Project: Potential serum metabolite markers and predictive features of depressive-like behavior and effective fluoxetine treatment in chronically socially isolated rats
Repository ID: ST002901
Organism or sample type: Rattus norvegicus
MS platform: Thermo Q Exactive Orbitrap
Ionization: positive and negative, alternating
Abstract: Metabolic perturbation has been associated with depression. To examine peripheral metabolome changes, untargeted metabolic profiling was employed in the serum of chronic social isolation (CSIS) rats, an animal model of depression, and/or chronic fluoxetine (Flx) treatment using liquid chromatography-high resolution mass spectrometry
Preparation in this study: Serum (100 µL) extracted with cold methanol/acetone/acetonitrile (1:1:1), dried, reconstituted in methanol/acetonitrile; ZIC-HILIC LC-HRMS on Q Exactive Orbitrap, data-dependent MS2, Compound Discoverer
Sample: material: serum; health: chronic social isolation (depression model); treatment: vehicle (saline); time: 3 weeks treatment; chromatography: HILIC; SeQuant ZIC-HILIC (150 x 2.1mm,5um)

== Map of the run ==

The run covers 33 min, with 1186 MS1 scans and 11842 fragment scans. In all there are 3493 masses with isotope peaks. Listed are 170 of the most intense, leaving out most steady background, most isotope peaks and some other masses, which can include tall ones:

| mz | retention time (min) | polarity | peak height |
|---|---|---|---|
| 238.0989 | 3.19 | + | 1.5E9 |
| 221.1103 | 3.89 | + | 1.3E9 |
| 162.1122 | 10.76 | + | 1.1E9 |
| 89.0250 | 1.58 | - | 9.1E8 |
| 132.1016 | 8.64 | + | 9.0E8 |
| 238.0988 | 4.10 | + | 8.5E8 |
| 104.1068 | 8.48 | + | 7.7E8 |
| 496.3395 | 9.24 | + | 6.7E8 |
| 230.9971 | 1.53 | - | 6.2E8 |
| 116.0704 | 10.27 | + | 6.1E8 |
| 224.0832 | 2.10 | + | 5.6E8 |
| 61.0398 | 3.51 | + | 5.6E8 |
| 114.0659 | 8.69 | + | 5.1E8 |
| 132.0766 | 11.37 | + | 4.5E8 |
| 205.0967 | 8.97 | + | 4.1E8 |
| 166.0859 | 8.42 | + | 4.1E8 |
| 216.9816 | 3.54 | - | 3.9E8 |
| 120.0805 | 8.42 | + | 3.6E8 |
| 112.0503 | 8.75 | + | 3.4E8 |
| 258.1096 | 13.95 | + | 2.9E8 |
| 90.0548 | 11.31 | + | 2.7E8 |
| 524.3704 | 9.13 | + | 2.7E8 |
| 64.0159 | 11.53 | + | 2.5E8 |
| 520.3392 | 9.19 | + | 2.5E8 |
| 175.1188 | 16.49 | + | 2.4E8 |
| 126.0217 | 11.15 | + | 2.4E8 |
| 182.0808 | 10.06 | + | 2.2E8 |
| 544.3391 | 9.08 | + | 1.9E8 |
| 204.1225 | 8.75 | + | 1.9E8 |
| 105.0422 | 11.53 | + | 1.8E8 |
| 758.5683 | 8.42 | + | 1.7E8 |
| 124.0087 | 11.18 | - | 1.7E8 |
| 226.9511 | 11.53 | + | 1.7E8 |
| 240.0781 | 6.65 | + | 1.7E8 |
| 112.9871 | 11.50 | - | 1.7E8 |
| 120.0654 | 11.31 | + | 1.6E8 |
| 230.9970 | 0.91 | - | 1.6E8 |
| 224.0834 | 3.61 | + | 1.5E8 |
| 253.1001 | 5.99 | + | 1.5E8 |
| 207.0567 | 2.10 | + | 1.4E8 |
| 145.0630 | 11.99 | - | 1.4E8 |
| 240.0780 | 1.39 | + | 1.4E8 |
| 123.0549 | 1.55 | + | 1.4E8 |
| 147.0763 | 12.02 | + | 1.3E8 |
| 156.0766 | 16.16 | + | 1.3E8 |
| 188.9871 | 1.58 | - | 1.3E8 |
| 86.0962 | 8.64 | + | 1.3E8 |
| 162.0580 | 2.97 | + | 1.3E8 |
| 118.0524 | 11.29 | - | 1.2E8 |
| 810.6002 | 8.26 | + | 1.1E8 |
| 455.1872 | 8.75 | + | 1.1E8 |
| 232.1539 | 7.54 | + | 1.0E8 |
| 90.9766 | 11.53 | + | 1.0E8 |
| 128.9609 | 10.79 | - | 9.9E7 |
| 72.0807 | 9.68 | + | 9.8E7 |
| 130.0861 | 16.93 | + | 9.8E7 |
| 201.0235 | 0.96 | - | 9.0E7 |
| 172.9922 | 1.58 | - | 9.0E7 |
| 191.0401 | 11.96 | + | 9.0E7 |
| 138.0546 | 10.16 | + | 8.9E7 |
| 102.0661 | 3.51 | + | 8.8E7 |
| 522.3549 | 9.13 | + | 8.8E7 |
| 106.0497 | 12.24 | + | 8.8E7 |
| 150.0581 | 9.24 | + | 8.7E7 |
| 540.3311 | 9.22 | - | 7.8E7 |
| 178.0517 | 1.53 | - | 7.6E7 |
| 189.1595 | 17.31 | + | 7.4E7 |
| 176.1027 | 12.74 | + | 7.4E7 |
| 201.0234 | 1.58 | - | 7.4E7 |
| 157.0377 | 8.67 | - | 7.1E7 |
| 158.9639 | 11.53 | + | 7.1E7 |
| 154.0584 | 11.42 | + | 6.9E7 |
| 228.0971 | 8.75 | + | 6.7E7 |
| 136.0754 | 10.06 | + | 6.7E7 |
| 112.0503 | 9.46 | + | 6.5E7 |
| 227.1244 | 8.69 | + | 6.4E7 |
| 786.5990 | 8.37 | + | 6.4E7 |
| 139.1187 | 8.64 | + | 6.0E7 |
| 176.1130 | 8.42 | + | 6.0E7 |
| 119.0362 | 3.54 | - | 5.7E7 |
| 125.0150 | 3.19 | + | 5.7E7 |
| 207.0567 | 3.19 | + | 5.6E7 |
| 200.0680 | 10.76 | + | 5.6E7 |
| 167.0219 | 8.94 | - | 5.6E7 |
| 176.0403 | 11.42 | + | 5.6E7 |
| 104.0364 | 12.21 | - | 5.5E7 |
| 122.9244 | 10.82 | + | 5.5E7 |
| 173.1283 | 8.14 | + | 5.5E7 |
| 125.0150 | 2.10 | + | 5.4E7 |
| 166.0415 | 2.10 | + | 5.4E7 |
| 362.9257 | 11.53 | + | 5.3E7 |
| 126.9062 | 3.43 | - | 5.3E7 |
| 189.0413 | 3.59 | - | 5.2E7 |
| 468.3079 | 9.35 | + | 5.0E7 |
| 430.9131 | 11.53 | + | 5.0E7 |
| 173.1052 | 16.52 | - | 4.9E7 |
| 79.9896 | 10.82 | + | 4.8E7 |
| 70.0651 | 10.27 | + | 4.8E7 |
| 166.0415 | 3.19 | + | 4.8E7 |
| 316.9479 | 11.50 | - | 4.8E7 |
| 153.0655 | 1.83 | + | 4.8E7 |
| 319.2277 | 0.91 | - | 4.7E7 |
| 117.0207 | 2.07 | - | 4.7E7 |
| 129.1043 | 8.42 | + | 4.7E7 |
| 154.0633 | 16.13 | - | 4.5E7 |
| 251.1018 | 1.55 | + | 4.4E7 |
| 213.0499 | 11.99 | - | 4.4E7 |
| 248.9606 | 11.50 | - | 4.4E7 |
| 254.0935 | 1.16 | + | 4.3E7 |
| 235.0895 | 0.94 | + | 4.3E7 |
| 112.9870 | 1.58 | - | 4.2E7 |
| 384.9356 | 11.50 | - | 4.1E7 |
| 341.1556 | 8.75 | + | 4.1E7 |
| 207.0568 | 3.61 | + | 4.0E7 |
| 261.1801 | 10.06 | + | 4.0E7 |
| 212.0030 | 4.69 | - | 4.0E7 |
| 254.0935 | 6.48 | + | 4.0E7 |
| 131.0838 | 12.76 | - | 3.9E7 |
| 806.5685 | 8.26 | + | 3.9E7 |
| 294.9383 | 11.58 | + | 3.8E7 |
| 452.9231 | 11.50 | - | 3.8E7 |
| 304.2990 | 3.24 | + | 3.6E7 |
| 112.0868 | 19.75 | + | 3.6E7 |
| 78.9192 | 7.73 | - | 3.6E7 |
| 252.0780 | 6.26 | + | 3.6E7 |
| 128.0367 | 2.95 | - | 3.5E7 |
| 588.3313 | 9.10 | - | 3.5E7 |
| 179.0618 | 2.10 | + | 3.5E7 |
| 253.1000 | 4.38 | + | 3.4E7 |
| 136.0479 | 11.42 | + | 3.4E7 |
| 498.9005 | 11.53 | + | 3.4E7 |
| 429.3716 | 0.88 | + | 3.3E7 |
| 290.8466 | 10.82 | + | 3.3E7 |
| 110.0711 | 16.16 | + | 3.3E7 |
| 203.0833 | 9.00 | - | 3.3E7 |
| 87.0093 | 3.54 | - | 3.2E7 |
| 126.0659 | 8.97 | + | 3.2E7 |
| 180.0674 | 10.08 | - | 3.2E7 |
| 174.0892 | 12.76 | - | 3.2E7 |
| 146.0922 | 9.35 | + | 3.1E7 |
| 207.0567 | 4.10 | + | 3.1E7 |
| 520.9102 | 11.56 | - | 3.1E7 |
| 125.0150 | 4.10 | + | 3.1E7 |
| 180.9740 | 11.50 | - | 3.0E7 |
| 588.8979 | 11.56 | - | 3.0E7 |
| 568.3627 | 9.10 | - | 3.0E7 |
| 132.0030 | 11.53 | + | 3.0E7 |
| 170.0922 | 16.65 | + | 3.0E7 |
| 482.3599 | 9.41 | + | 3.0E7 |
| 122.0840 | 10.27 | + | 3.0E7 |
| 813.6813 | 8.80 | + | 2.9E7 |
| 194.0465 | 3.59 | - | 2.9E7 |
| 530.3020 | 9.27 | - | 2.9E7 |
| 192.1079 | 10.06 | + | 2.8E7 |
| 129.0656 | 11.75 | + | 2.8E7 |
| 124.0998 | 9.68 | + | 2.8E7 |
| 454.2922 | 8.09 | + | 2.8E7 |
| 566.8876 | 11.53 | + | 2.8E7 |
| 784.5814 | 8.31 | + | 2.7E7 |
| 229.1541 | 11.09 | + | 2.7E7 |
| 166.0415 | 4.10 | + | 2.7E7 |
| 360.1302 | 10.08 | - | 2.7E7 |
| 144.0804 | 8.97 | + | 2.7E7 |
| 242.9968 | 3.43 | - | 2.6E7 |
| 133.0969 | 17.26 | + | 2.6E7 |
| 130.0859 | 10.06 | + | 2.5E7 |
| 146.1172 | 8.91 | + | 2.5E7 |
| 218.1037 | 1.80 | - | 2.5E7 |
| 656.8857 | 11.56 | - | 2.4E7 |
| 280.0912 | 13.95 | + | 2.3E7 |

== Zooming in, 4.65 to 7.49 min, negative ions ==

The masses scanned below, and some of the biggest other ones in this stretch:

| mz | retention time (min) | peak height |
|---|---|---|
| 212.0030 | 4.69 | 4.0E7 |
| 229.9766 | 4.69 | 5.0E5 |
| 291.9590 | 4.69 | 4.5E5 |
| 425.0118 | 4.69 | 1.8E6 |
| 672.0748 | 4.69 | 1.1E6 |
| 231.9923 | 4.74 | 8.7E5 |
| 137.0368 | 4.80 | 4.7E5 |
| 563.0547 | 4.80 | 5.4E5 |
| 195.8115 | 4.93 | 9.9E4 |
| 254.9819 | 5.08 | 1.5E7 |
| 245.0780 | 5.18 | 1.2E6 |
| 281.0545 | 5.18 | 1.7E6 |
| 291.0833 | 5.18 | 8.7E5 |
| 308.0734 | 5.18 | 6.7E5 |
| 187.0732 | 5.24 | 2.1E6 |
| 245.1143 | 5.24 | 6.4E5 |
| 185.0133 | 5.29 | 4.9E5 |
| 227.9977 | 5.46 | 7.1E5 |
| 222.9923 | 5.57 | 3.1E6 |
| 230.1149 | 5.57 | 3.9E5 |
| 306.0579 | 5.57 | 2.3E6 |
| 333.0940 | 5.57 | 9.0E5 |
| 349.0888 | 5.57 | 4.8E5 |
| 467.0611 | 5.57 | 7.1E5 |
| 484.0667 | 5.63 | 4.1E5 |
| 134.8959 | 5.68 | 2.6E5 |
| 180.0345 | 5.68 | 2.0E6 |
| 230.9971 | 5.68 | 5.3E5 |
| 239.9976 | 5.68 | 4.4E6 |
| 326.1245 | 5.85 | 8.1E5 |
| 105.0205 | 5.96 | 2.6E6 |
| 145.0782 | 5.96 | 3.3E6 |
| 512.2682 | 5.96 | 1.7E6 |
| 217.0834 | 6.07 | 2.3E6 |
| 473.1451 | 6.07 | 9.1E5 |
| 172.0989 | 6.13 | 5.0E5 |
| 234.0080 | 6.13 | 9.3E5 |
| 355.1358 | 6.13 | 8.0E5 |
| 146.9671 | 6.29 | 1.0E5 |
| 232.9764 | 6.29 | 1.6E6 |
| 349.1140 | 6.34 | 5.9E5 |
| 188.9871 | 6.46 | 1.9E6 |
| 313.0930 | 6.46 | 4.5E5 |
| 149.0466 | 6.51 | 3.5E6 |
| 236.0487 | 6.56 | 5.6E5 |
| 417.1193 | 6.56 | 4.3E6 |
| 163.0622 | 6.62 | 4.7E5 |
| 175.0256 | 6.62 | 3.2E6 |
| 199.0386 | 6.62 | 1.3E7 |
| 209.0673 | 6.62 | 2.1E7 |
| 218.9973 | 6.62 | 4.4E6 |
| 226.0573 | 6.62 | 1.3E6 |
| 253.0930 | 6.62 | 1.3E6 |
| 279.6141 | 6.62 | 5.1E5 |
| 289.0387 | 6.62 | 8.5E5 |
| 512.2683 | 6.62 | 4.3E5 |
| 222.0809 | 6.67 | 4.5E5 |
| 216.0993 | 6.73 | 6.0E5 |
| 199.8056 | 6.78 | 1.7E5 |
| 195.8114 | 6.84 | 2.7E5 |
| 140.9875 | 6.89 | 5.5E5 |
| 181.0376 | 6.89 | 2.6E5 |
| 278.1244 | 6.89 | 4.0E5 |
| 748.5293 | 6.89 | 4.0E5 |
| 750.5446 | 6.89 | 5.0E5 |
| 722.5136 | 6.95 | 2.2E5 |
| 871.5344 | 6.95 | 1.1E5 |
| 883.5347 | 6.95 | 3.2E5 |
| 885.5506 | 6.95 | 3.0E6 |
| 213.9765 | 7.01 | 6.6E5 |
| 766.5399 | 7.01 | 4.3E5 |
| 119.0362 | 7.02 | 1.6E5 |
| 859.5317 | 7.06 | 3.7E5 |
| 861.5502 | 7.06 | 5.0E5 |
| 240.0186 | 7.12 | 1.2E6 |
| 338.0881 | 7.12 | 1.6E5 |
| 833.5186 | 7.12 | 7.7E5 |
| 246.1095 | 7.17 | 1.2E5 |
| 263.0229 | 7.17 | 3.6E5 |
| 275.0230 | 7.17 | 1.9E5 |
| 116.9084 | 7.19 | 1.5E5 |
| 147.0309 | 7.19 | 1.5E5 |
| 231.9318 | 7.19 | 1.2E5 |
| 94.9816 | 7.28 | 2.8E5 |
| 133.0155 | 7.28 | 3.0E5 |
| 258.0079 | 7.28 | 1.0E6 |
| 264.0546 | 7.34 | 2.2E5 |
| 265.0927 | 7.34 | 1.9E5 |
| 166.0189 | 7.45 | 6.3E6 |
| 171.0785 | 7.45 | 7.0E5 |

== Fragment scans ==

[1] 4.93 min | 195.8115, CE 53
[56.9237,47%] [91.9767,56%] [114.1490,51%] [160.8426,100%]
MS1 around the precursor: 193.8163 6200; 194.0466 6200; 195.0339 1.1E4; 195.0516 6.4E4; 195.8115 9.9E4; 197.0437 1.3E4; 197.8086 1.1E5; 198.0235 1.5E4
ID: Reads as inorganic or metal-containing ion. Confidence 0.65.

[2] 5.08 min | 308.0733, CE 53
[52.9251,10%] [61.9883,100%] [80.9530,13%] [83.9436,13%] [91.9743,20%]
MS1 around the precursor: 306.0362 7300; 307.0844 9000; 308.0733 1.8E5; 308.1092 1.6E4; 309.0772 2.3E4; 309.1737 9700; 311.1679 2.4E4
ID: Ranked ion formulas (unconfirmed): C9H14N3O9-, score 0.18; C15H12F2NO4-, score 0.14. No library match.

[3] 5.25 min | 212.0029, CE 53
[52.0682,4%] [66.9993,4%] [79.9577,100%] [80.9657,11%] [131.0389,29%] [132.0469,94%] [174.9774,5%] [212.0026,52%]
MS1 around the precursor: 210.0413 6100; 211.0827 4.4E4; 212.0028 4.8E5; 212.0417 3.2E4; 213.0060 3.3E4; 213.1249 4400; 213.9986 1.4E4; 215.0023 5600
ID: The ion is C8H6NO4S-. Confidence 0.92.
Peak assignments:
80.9657: HO3S-
131.0389: C8H5NO-•
132.0469: C8H6NO- (loss of SO3)
212.0026: precursor

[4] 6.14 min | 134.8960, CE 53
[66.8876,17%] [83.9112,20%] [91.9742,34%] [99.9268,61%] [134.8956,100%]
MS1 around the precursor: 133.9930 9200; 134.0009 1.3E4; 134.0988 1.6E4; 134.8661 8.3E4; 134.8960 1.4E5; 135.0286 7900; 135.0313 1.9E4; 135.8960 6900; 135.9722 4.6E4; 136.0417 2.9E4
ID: Reads as inorganic or metal-containing ion. Confidence 0.65.

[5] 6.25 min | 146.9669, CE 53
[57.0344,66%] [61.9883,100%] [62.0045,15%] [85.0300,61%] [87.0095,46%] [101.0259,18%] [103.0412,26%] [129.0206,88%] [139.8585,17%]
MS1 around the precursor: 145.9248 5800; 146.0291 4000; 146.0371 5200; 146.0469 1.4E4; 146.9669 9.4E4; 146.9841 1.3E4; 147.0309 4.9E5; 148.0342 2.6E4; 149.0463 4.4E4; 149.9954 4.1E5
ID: No confident formula. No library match. The spectrum may be mixed.

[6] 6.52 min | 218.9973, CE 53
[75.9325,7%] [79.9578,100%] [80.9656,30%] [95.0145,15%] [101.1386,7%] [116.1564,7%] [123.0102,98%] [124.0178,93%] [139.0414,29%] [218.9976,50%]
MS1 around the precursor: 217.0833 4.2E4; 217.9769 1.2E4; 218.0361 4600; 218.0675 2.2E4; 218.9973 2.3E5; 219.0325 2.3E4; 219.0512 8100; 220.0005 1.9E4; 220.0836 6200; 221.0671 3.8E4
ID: C7H7O6S-; most likely C7H8O6S as [M-H]-. No structure assigned. Confidence 0.94. Class: Organic sulfuric acids and derivatives.
Peak assignments:
80.9656: HO3S-
95.0145: C5H3O2-
124.0178: C6H4O3-•
139.0414: C7H7O3- (loss of SO3)
218.9976: precursor
Chance of each structure for C7H8O6S [M-H]-:
(4-hydroxy-2-methoxyphenyl) hydrogen sulfate, COc1cc(O)ccc1OS(=O)(=O)O (14%)
COc1cc(OS(=O)(=O)O)ccc1O (in silico) (9%)
not listed (77%)

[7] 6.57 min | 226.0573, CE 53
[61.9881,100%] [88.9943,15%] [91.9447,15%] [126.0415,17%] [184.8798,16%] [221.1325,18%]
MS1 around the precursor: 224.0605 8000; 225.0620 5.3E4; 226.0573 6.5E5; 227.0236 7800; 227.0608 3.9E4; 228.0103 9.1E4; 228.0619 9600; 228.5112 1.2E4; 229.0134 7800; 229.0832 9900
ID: No confident formula. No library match.

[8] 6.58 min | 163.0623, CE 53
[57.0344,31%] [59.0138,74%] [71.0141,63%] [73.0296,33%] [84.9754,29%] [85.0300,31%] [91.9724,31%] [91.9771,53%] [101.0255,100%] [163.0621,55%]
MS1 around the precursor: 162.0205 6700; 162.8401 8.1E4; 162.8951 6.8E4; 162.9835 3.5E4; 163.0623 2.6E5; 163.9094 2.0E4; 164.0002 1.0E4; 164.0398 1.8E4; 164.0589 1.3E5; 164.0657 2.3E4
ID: The ion is C6H11O5-. Confidence 0.92.
Peak assignments:
57.0344: C3H5O-
59.0138: C2H3O2-
71.0141: C3H3O2- (loss of C3H8O3)
73.0296: C3H5O2- (loss of C3H6O3)
85.0300: C4H5O2- (loss of C2H6O3)
101.0255: C4H5O3- (loss of C2H6O2)
163.0621: precursor

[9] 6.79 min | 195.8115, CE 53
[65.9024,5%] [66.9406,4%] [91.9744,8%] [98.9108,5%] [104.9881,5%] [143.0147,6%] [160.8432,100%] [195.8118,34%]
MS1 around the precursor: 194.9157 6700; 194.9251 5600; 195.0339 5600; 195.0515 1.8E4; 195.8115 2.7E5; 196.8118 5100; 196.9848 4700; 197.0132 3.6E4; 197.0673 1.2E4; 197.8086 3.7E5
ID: Reads as inorganic or metal-containing ion. Confidence 0.65.

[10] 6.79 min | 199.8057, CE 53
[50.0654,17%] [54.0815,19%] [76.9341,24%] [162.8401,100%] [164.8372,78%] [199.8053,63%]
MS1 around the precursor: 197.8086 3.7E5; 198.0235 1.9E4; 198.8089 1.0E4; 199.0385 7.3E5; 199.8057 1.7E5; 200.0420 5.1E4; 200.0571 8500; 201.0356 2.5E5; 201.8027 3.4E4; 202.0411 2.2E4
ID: Reads as inorganic or metal-containing ion. Confidence 0.65.

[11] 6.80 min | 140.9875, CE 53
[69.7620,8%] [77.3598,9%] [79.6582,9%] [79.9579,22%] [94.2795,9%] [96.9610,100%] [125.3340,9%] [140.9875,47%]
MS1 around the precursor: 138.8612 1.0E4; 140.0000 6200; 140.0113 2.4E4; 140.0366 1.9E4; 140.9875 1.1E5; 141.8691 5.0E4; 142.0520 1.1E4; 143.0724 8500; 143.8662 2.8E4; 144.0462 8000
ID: Reads as inorganic or metal-containing ion. Confidence 0.80.

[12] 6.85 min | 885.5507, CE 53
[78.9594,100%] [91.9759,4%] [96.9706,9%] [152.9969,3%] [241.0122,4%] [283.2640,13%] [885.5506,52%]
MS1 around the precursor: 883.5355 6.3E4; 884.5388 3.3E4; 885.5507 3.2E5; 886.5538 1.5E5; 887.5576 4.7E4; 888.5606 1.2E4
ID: Likely the lipid PI 38:4 (C47H83O13P, [M-H]-). Confidence 0.82.
Peak assignments:
78.9594: O3P-
96.9706: H2O4P-
241.0122: C6H10O8P-
885.5506: precursor

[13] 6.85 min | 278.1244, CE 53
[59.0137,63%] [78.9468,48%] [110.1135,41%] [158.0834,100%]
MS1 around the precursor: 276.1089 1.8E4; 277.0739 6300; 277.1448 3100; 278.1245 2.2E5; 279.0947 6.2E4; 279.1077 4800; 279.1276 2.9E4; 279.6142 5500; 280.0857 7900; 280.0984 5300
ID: Tentative composition C11H20NO7-. Confidence 0.83.
Peak assignments:
59.0137: C2H3O2-
158.0834: C7H12NO3-
Chance of each structure for C11H21NO7 [M-H]-:
COC(=O)CCCNC1C(O)OC(CO)C(O)C1O (11%)
O=CCOCCCNC1C(O)OC(CO)C(O)C1O (6%)
not listed (83%)

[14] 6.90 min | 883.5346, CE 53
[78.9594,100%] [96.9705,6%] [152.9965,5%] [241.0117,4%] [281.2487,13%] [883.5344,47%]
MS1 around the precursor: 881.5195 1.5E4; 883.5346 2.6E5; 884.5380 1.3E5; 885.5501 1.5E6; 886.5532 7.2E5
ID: Tentatively the lipid PI 38:5 (C47H81O13P, [M-H]-). Confidence 0.66.
Peak assignments:
78.9594: O3P-
96.9705: H2O4P-
152.9965: C3H6O5P-
281.2487: C18H33O2-
883.5344: precursor

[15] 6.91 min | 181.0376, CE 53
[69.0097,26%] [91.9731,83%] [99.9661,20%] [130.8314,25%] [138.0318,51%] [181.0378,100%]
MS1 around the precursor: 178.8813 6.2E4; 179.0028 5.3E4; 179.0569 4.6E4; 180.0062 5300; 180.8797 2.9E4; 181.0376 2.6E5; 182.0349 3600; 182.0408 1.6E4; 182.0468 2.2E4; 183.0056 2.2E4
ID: Reads as inorganic or metal-containing ion. Confidence 0.65.

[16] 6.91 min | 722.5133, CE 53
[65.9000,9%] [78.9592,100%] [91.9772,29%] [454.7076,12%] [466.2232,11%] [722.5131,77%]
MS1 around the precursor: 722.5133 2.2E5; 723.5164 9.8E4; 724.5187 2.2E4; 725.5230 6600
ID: Ranked ion formulas (unconfirmed): C41H73NO7P-, score 0.20. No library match.

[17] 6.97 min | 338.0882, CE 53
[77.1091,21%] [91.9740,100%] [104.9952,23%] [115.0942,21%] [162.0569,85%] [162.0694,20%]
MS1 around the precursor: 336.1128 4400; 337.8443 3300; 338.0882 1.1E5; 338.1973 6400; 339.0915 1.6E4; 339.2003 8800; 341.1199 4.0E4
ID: Tentative composition C15H16NO8-. A better scan would help confirm this.

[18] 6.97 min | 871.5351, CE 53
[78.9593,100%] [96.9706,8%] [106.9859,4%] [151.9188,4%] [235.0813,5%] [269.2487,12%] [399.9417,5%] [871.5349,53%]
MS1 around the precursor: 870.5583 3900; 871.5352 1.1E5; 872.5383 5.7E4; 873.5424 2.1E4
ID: C46H80O13P-; most likely C46H81O13P as [M-H]-. No structure assigned. Confidence 0.71.
Peak assignments:
78.9593: O3P-
96.9706: H2O4P-
269.2487: C17H33O2-
871.5349: precursor

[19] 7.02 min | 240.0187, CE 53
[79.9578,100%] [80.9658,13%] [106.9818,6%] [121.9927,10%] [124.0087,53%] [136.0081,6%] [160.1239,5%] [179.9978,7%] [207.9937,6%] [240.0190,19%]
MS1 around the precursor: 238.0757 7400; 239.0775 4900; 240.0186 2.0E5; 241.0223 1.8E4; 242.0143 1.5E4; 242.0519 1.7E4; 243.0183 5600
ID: Tentative composition C6H10NO7S-. Confidence 0.50.
Peak assignments:
80.9658: HO3S-
106.9818: C2H3O3S-
121.9927: C2H4NO3S-
124.0087: C2H6NO3S-
136.0081: C3H6NO3S-
179.9978: C4H6NO5S- (loss of C2H4O2)
207.9937: C5H6NO6S- (loss of CH4O)
240.0190: precursor
Chance of each structure for C6H11NO7S [M-H]-:
COC(=O)C(O)C(=O)NCCS(=O)(=O)O (in silico) (14%)
not listed (86%)

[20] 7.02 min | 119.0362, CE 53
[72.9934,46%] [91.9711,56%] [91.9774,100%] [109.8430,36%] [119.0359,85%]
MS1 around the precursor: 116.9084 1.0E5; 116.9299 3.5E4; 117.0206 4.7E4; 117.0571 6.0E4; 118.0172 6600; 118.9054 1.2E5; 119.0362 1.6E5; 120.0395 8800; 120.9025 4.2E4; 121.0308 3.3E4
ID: Tentative composition C5H3N4-. Much of the strong signal is not assigned to this ion.

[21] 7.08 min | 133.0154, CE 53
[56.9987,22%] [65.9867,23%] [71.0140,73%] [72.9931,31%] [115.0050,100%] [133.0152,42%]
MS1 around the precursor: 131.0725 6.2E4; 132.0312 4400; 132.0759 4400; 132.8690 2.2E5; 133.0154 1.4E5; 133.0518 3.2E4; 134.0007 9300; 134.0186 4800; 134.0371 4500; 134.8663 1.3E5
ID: Losses from the precursor: H2O to 115.0050. No confident formula. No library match. The spectrum may be mixed.

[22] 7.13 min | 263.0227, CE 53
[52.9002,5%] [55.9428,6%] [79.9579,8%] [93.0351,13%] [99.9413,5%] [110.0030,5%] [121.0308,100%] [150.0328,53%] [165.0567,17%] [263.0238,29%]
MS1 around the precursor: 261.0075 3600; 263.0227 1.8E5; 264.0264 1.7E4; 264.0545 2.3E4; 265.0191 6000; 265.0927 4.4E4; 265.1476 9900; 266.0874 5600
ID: C9H11O7S-; most likely C9H12O7S as [M-H]-. No structure assigned. Confidence 0.93.
Peak assignments:
93.0351: C6H5O-
121.0308: C7H5O2-
150.0328: C8H6O3-•
165.0567: C9H9O3- (loss of H2O4S)
263.0238: precursor
Chance of each structure for C9H12O7S [M-H]-:
COc1cc(C(O)COS(=O)(=O)O)ccc1O (in silico) (16%)
3-methoxy-4-hydroxyphenylglycol sulfate, COc1cc(C(CO)OS(=O)(=O)O)ccc1O (12%)
COc1cc(C(O)CO)ccc1OS(=O)(=O)O (11%)
not listed (61%)

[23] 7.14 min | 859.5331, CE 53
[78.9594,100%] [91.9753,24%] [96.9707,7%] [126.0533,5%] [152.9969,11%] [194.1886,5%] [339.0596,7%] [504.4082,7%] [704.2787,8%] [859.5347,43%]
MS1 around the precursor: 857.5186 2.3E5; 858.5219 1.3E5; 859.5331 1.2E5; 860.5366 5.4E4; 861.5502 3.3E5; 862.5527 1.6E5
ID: Tentative composition C45H80O13P-. Confidence 0.69.
Peak assignments:
78.9594: O3P-
96.9707: H2O4P-
152.9969: C3H6O5P-
859.5347: precursor

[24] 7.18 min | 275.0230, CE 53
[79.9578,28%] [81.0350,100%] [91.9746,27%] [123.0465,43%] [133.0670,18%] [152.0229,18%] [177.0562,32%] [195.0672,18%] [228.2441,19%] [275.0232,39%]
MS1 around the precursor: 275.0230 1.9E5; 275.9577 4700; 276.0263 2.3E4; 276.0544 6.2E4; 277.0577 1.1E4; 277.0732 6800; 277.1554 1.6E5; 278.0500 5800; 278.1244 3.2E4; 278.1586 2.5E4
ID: Losses from the precursor: SO3 to 195.0672. No confident formula. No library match.

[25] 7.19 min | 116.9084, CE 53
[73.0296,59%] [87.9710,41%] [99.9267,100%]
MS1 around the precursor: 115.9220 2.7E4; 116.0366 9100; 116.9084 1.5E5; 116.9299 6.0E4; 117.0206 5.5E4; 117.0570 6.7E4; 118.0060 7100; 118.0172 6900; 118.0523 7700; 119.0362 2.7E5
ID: Reads as inorganic or metal-containing ion. A better scan would help confirm this. Confidence 0.78. The spectrum may be mixed.

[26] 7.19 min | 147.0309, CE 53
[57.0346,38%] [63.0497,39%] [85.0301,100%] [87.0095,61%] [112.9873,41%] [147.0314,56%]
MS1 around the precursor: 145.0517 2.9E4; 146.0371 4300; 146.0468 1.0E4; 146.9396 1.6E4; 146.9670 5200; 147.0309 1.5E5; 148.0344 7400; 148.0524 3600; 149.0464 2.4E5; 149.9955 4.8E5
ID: Tentative composition C6H3N4O-. A better scan would help confirm this. Much of the strong signal is not assigned to this ion.

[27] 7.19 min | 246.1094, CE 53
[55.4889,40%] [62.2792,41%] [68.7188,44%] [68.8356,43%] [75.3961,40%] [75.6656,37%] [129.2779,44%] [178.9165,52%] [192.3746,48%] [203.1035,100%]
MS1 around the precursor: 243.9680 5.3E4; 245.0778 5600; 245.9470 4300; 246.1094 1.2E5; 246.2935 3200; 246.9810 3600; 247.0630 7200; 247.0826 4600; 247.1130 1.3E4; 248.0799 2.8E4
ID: Tentative composition C9H16N3O5-. Much of the strong signal is not assigned to this ion.

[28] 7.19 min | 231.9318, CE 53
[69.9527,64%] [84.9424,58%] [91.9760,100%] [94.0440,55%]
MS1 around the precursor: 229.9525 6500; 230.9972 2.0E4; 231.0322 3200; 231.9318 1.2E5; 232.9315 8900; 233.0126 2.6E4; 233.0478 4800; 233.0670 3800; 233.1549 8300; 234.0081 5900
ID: Reads as inorganic or metal-containing ion. Confidence 0.65.

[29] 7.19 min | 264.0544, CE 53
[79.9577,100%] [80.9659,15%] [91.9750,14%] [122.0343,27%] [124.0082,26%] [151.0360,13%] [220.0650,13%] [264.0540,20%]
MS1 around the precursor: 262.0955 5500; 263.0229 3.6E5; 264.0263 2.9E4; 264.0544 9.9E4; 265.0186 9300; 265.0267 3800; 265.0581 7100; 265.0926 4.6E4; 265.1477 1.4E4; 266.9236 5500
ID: C9H14NO6S-; most likely C9H15NO6S as [M-H]-. No structure assigned. Confidence 0.83.
Peak assignments:
80.9659: HO3S-
124.0082: C2H6NO3S-
220.0650: C8H14NO4S- (loss of CO2)
264.0540: precursor

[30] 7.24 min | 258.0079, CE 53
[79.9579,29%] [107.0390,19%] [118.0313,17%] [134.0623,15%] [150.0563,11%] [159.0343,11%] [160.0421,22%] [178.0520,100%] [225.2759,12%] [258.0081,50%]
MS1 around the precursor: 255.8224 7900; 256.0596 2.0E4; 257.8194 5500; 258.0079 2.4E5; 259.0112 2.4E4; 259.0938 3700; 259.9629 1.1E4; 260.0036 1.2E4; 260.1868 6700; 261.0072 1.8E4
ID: Tentative composition C9H8NO6S-. Confidence 0.76.
Peak assignments:
107.0390: C6H5NO-•
134.0623: C8H8NO-
150.0563: C8H8NO2-
178.0520: C9H8NO3- (loss of SO3)
258.0081: precursor

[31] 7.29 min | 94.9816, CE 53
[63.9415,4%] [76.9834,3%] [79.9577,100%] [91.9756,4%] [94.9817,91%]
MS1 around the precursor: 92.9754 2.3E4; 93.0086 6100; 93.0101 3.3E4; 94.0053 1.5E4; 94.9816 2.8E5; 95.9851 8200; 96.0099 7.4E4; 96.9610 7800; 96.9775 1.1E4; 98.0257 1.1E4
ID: Reads as inorganic or metal-containing ion. Confidence 0.65.

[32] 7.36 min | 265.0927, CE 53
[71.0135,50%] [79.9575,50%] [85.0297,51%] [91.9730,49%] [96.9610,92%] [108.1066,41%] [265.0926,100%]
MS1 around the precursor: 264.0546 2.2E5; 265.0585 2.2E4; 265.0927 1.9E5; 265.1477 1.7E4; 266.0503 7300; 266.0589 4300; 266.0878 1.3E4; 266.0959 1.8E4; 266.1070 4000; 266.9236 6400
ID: Tentative composition C10H17O8-. A better scan would help confirm this. Much of the strong signal is not assigned to this ion.

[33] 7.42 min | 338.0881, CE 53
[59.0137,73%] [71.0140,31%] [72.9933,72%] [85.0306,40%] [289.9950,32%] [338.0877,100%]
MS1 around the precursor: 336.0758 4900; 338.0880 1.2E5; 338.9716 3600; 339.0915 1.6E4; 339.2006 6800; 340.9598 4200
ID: Tentative composition C15H16NO8-. Confidence 0.87.
Peak assignments:
59.0137: C2H3O2-
71.0140: C3H3O2-
72.9933: C2HO3-
85.0306: C4H5O2-
338.0877: precursor
Chance of each structure for C15H17NO8 [M-H]-:
6-Hydroxy-5-methoxyindole glucuronide, COc1cc2cc[nH]c2cc1OC1OC(C(=O)O)C(O)C(O)C1O (12%)
5-Hydroxy-6-methoxyindole glucuronide, COc1cc2[nH]ccc2cc1OC1OC(C(=O)O)C(O)C(O)C1O (7%)
not listed (81%)

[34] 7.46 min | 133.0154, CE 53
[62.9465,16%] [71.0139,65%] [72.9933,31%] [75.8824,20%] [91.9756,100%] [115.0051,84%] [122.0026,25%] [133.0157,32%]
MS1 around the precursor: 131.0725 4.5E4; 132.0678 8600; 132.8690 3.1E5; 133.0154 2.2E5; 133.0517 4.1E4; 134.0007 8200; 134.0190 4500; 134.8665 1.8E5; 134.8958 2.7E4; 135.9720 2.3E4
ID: Losses from the precursor: H2O to 115.0051. No confident formula. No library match. The spectrum may be mixed.

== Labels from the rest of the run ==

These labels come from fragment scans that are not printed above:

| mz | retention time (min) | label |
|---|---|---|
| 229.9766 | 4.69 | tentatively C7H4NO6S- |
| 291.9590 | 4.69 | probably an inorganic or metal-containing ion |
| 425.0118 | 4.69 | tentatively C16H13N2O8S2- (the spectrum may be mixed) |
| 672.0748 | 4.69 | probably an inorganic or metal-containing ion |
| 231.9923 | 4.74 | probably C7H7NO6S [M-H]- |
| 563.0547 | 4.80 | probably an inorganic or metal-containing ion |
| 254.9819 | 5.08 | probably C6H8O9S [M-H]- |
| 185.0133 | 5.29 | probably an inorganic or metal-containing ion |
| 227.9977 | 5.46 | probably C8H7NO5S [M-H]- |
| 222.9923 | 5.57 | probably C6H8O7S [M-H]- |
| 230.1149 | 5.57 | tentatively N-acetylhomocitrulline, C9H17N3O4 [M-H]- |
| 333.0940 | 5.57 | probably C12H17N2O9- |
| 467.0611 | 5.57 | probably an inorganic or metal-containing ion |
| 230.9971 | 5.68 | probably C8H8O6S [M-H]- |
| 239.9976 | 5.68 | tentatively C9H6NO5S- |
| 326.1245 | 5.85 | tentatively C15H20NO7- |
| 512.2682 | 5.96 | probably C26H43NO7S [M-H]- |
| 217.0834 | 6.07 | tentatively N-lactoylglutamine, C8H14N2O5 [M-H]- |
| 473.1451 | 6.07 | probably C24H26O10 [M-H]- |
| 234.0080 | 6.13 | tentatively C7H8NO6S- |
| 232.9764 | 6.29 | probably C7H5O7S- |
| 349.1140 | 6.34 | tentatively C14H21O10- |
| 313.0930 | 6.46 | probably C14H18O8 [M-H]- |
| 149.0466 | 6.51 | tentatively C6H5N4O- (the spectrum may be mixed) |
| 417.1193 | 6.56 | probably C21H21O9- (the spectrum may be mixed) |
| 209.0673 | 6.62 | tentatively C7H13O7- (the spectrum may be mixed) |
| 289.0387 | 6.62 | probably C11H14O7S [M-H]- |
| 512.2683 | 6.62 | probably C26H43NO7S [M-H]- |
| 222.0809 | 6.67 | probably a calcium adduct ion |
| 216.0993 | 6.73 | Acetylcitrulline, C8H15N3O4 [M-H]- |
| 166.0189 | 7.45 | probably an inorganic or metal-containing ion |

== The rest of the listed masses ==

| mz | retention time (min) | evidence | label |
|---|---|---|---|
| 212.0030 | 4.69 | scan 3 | C8H6NO4S- |
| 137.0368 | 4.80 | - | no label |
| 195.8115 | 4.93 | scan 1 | probably an inorganic or metal-containing ion |
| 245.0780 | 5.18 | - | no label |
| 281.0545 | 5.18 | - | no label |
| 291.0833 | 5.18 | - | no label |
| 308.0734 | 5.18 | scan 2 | no label |
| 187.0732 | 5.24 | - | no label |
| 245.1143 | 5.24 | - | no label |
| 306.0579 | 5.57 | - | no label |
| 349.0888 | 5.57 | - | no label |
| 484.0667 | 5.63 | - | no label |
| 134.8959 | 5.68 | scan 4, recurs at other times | probably an inorganic or metal-containing ion (perhaps background, or a peak's tail) |
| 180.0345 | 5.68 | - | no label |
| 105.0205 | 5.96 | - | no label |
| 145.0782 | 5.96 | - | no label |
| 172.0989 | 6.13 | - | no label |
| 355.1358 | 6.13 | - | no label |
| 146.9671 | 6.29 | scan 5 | no label |
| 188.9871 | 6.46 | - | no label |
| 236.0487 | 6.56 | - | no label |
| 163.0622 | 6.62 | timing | probably [M-H]- of the molecule that gives 209.0673 (tentatively C6H12O5) |
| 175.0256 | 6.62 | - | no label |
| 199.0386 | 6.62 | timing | probably [M+Cl]- of the molecule that gives 209.0673 (tentatively C6H12O5) |
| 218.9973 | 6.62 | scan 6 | probably C7H8O6S [M-H]- |
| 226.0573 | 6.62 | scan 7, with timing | probably [M+NO3]- of the molecule that gives 209.0673 (tentatively C6H12O5) |
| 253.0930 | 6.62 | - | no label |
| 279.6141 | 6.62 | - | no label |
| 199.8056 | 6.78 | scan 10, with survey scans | probably an isotope peak of 197.8086 |
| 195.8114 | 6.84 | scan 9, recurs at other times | probably an inorganic or metal-containing ion (perhaps background, or a peak's tail) |
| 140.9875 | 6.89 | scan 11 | probably an inorganic or metal-containing ion |
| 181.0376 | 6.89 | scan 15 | probably an inorganic or metal-containing ion |
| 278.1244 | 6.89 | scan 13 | tentatively C11H20NO7- |
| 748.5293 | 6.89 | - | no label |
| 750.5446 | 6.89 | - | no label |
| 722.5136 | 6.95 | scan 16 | no label |
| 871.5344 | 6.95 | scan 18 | probably C46H81O13P [M-H]- |
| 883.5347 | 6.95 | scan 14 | tentatively PI 38:5, C47H81O13P [M-H]- |
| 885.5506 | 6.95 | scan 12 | likely PI 38:4, C47H83O13P [M-H]- |
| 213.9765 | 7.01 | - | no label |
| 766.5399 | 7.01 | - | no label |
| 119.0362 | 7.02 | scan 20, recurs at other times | tentatively C5H3N4- (the spectrum may be mixed) (perhaps background, or a peak's tail) |
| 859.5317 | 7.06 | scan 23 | tentatively C45H80O13P- |
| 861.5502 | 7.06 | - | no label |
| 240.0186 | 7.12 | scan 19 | tentatively C6H10NO7S- |
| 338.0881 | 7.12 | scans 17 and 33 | tentatively C15H16NO8- |
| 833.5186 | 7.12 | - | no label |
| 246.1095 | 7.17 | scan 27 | tentatively C9H16N3O5- (the spectrum may be mixed) |
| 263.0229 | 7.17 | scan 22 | probably C9H12O7S [M-H]- |
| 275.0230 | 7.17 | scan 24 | no label |
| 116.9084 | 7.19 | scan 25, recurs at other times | probably an inorganic or metal-containing ion (perhaps background, or a peak's tail) |
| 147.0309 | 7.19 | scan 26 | tentatively C6H3N4O- (the spectrum may be mixed) |
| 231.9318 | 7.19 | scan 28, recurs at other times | probably an inorganic or metal-containing ion (perhaps background, or a peak's tail) |
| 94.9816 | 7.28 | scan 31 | probably an inorganic or metal-containing ion |
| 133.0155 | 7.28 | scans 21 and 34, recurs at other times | no label (perhaps background, or a peak's tail) |
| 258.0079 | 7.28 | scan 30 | tentatively C9H8NO6S- |
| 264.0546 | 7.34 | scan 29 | probably C9H15NO6S [M-H]- |
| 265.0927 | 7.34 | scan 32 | tentatively C10H17O8- (the spectrum may be mixed) |
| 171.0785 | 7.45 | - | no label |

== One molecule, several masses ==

- At 6.62 min, 4 masses probably come from one molecule, C6H12O5: 209.0673 [M+HCOO]-, 163.0622 [M-H]-, 199.0386 [M+Cl]- and 226.0573 [M+NO3]-.